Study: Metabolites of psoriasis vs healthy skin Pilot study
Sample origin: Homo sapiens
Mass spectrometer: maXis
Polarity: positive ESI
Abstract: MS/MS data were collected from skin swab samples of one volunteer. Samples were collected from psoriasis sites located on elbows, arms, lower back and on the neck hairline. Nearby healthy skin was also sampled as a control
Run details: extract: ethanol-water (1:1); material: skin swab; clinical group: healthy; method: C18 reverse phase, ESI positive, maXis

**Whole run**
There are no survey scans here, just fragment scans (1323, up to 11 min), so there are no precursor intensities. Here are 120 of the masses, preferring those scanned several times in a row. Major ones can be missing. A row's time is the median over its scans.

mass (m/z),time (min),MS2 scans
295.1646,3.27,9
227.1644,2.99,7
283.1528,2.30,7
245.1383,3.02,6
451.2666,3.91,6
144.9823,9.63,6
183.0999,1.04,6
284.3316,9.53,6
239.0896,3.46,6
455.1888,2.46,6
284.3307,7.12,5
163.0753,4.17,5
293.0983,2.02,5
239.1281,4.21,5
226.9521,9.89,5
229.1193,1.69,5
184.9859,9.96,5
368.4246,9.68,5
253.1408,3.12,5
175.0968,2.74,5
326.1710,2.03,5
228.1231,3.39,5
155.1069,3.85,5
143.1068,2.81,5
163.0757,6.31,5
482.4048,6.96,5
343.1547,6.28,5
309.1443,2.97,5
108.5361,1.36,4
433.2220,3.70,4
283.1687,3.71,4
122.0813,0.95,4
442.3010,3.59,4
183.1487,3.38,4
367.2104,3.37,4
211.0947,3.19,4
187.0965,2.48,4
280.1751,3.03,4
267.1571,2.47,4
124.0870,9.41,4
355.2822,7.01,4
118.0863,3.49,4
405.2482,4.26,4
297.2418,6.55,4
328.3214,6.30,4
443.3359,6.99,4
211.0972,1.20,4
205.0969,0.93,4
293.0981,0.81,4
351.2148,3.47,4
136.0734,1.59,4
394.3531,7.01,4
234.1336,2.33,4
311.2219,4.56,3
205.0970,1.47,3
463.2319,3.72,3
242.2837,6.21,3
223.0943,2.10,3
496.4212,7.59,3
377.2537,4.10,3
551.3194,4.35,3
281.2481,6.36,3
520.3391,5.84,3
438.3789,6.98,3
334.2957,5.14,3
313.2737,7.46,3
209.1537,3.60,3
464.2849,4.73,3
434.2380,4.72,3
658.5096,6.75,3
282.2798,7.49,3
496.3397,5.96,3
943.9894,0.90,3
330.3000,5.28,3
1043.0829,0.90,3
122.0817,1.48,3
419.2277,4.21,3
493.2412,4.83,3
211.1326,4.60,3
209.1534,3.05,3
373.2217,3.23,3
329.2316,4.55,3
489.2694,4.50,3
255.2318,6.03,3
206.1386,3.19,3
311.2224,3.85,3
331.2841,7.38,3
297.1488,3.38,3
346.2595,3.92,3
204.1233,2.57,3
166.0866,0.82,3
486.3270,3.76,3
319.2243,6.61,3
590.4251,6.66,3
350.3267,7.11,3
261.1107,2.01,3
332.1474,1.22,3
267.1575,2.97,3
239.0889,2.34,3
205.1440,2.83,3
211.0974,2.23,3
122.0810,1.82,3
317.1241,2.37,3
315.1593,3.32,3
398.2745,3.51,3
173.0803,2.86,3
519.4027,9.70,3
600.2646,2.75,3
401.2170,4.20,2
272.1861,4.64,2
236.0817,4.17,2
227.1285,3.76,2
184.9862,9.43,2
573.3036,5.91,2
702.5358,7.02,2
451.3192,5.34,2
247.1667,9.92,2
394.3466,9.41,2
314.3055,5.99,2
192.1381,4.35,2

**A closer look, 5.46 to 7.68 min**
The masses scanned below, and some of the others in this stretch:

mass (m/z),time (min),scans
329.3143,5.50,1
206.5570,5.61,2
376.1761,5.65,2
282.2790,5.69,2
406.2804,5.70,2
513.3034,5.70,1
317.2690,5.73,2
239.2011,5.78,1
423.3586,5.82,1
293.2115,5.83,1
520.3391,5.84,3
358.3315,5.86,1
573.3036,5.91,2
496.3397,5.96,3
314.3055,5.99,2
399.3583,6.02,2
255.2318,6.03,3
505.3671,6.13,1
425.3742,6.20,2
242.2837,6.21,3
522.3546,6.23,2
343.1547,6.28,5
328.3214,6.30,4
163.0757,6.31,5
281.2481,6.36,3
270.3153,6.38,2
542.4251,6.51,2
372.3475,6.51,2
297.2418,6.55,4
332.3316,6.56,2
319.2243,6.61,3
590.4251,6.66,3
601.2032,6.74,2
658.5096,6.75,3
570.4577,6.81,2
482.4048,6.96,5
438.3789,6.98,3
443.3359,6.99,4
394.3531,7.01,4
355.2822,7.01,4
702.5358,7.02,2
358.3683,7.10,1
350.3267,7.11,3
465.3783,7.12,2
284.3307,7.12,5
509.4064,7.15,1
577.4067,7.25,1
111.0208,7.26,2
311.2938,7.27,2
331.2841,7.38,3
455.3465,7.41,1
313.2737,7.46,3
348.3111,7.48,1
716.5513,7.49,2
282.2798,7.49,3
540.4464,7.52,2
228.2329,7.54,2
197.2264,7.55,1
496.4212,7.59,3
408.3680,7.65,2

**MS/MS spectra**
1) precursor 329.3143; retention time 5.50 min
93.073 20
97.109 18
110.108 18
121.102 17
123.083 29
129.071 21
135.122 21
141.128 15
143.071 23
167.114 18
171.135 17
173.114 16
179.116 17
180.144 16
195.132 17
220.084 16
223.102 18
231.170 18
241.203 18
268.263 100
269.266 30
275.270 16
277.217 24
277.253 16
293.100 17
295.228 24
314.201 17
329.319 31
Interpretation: Low-mass fragments fit 121.102 C9H13+. No confident formula. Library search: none.

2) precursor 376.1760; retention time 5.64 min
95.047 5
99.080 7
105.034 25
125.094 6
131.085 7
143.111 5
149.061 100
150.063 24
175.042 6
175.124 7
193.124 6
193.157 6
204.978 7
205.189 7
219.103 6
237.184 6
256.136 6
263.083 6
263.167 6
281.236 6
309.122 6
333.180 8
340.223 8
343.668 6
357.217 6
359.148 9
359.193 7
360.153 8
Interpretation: The ion is C20H26NO6+.
Possible structures for C20H22O6 [M+NH4]+ (probability):
  0.40 Triethylene glycol dibenzoate, O=C(OCCOCCOCCOC(=O)c1ccccc1)c1ccccc1
  0.60 other
Peaks:
  359.148 = C20H23O6+ (NH3 lost)
  149.061 = C9H9O2+
  131.085 = C10H11+
  105.034 = C7H5O+
  99.080 = C6H11O+

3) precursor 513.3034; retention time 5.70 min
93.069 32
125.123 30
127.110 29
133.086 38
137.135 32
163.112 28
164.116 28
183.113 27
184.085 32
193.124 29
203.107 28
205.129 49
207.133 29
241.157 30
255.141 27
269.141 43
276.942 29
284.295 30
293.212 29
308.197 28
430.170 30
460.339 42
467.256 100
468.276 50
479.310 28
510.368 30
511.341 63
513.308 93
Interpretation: Low-mass fragments fit 163.112 C11H15O+, 133.086 C6H13O3+, 93.069 C7H9+. Possible markers: 133.086 (polyethylene glycol unit). No confident formula. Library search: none.

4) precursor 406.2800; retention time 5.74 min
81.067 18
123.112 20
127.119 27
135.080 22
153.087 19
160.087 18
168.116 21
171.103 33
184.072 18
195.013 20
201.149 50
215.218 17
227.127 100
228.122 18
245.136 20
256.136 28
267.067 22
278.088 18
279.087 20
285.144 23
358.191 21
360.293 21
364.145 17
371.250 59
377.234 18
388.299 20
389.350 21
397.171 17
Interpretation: The ion is C20H40NO7+. This scan alone may not settle the call. Much of the strong signal is not assigned to this ion.

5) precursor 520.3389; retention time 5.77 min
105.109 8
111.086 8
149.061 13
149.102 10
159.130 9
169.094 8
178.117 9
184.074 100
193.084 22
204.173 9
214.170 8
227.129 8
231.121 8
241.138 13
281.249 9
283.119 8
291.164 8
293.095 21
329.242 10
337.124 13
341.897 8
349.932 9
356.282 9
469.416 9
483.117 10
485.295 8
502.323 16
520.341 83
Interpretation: Ion formula probably C26H51NO7P+.

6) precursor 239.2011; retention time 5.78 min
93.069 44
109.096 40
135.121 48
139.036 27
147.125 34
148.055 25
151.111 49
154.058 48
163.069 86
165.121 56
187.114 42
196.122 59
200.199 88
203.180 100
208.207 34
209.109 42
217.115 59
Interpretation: Ion formula probably C15H27O2+. Much of the strong signal is not assigned to this ion.

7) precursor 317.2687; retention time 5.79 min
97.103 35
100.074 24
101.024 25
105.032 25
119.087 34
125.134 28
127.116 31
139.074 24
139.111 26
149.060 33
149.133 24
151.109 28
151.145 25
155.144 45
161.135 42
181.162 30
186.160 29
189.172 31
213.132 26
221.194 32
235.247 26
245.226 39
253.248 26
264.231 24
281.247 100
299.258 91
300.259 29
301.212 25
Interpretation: The ion is C18H37O4+.

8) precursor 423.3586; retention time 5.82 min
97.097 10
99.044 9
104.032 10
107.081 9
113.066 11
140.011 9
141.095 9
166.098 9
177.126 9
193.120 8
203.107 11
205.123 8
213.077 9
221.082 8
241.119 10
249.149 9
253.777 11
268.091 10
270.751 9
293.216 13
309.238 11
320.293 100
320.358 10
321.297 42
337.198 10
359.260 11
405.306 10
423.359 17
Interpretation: Low-mass fragments fit 107.081 C3H11N2O2+, 99.044 C5H7O2+. No confident formula. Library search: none.

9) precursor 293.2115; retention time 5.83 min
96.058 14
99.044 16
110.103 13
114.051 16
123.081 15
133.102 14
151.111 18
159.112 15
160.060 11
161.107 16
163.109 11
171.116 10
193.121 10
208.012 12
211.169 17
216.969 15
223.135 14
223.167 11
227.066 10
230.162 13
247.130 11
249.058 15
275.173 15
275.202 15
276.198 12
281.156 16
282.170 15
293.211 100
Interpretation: The ion is C18H29O3+.

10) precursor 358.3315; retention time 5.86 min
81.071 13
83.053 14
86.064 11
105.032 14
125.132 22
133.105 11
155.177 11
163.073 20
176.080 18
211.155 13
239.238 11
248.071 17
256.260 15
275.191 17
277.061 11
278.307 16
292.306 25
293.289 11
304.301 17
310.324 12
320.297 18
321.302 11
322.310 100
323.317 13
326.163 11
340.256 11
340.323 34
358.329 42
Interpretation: The ion is C21H44NO3+.

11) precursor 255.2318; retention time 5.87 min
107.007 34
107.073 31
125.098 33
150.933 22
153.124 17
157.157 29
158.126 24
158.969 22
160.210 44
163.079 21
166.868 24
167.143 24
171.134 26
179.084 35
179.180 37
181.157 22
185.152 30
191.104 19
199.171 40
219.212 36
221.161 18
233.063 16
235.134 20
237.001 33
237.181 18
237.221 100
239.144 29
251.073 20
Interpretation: Likely the lipid FA 16:1 (C16H30O2, [M+H]+). Much of the strong signal is not assigned to this ion.

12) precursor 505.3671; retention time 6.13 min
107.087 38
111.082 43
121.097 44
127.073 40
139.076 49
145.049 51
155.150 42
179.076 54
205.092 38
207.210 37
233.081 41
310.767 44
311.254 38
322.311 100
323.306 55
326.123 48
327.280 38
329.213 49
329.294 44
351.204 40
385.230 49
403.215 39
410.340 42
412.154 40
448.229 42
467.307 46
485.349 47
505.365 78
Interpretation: Ion formula probably C26H53N2O5S+. This scan alone may not settle the call.

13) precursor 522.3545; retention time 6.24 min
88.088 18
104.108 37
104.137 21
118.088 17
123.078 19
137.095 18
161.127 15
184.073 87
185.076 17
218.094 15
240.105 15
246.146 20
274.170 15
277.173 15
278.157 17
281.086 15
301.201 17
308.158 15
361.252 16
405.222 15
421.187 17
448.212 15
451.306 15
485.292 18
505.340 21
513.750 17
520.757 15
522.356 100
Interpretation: lysophosphatidylcholine; LPC 18:1; C26H52NO7P; [M+H]+. Double-bond position and branching are not determined.
Peaks:
  522.356 = precursor
  218.094 = C9H17NO3P+
  184.073 = C5H15NO4P+
  104.108 = C5H14NO+

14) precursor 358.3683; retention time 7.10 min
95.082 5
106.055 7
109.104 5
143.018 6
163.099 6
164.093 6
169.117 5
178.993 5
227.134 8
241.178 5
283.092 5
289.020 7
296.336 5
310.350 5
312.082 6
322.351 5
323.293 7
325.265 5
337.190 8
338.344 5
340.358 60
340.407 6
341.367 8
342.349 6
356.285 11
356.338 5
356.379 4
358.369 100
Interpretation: The ion is C22H48NO2+.
Peaks:
  358.369 = precursor
  340.358 = C22H46NO+ (H2O lost)

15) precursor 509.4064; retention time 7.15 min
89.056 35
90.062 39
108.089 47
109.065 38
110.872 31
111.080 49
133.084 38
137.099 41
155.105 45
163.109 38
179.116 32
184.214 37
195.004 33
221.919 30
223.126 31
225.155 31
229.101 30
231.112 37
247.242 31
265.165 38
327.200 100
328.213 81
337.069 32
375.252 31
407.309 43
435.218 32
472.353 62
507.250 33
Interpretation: Ion formula probably C27H57O8+. This spectrum alone may not be enough to confirm it. Much of the strong signal is not assigned to this ion.

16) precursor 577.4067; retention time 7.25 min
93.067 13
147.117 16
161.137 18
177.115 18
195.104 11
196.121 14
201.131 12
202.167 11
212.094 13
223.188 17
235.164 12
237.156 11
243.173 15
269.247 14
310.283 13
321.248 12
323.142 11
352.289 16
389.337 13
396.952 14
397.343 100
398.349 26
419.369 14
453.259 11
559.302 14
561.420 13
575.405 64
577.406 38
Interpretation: Precursor loses C6H12O6 to 397.343. Low-mass fragments fit 147.117 C11H15+. No confident formula. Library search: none.

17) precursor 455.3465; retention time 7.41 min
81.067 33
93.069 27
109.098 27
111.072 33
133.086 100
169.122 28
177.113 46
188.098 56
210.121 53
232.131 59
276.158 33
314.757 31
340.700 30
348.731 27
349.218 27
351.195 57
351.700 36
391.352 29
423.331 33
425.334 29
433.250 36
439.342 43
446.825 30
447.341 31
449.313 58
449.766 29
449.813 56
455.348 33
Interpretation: Precursor loses CH2O to 425.334. Low-mass fragments fit 169.122 C10H17O2+, 133.086 C6H13O3+. Possible markers: 133.086 (polyethylene glycol unit). No confident formula. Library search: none.

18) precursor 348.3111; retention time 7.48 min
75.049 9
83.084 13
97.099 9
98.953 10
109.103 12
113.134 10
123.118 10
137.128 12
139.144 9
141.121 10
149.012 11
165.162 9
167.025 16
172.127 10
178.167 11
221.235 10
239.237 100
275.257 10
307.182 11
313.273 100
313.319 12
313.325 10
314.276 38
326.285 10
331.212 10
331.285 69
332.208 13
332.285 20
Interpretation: The ion is C19H42NO4+.
Possible structures for C19H38O4 [M+NH4]+ (probability):
  0.13 Ceratodictyol, CCCCCCCCCCC(O)C=CCCCOCC(O)CO
  0.87 other
Peaks:
  331.285 = C19H39O4+ (NH3 lost)
  313.273 = C19H37O3+ (H2O + NH3 lost)
  275.257 = C16H35O3+ (C3H7NO lost)
  239.237 = C16H31O+

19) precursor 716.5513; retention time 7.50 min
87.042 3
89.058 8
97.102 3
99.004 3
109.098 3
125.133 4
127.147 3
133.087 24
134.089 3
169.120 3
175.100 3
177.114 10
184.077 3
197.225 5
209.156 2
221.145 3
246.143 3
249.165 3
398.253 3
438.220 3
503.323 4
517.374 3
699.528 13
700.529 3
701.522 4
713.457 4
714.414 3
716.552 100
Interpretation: Ion formula probably C36H78NO12+.

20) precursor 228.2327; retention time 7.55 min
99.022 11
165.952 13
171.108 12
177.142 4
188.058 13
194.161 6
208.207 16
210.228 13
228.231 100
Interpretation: Ion formula probably C14H30NO+. This scan alone may not settle the call.

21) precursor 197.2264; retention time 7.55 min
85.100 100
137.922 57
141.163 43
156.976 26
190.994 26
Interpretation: The ion is C14H29+.
Peaks:
  141.163 = C10H21+ (C4H8 lost)
  85.100 = C6H13+

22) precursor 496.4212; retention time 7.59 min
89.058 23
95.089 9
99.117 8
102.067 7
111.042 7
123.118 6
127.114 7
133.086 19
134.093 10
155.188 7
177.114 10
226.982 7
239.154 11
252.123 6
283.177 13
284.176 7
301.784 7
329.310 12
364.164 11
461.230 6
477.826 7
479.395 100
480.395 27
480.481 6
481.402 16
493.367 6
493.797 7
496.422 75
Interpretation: Tentatively 3,6,9,12,15,18-Hexaoxadotriacontan-1-ol, CCCCCCCCCCCCCCOCCOCCOCCOCCOCCOCCO or a related isomer (C26H54O7, [M+NH4]+).

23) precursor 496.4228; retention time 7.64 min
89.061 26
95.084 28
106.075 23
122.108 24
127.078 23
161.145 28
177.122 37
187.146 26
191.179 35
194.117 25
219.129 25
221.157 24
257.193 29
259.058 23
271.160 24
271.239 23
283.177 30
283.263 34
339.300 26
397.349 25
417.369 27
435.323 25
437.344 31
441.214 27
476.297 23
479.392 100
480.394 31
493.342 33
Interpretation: Ion formula probably C26H58NO7+. This scan alone may not settle the call. Much of the strong signal is not assigned to this ion.

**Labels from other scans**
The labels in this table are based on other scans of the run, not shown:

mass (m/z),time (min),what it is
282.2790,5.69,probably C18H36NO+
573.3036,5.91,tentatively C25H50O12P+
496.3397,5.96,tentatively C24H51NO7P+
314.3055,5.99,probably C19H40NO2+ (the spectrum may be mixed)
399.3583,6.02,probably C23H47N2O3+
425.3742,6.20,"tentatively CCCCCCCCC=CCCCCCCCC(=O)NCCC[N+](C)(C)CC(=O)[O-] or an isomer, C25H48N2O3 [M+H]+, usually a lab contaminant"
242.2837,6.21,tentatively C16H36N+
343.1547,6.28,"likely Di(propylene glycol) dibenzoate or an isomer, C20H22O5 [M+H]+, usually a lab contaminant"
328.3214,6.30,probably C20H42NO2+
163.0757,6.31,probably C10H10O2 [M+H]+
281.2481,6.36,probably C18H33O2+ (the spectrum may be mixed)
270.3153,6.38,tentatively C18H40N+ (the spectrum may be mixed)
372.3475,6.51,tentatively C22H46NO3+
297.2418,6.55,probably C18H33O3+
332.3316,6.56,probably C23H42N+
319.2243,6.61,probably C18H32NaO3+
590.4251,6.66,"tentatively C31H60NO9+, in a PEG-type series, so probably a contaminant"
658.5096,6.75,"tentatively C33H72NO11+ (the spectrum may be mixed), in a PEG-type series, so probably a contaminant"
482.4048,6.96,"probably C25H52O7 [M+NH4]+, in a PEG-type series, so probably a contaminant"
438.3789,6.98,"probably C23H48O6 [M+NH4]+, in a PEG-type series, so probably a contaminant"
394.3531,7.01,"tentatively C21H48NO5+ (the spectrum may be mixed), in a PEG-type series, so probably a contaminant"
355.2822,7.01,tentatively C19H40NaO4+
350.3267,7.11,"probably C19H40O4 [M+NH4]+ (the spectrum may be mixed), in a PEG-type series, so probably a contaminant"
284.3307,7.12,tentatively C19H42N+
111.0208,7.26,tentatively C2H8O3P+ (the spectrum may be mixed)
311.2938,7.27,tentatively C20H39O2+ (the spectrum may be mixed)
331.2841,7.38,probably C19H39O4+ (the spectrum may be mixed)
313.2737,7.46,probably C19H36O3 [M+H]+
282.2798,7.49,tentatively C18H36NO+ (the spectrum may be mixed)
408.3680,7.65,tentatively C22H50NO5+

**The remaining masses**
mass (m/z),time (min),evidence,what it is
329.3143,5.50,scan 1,unassigned
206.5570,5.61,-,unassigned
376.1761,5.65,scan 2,C20H26NO6+
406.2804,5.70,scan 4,probably C20H40NO7+ (the spectrum may be mixed)
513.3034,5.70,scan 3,unassigned
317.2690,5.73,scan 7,probably C18H37O4+
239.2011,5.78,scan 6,tentatively C15H27O2+ (the spectrum may be mixed)
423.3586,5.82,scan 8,unassigned
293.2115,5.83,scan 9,probably C18H29O3+
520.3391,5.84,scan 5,tentatively C26H51NO7P+
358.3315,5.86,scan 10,probably C21H44NO3+
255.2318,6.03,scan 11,"likely FA 16:1, C16H30O2 [M+H]+ (the spectrum may be mixed)"
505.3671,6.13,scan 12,tentatively C26H53N2O5S+
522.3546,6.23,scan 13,"LPC 18:1, C26H52NO7P [M+H]+"
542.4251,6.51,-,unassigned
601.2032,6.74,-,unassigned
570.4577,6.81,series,"likely a PEG-type polymer or detergent, in a series 44.026 Da apart in neutral mass"
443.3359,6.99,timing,"probably [M+Na]+ of the molecule that gives 438.3789 (C23H48O6), in a PEG-type series, so probably a contaminant"
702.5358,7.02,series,"likely a PEG-type polymer or detergent, in a series 44.026 Da apart in neutral mass"
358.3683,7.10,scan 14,C22H48NO2+
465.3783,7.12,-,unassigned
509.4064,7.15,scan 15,tentatively C27H57O8+ (the spectrum may be mixed)
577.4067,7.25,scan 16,unassigned
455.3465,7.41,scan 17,unassigned
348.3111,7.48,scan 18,C19H42NO4+
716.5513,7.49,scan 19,tentatively C36H78NO12+
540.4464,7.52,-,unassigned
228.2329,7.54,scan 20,tentatively C14H30NO+
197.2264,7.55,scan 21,C14H29+
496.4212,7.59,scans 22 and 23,"tentatively 3,6,9,12,15,18-Hexaoxadotriacontan-1-ol or an isomer, C26H54O7 [M+NH4]+, usually a lab contaminant"

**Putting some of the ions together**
- At 6.98 min, 2 masses probably come from one molecule, C23H48O6, in a PEG-type series, so probably a contaminant: 438.3789 [M+NH4]+ and 443.3359 [M+Na]+.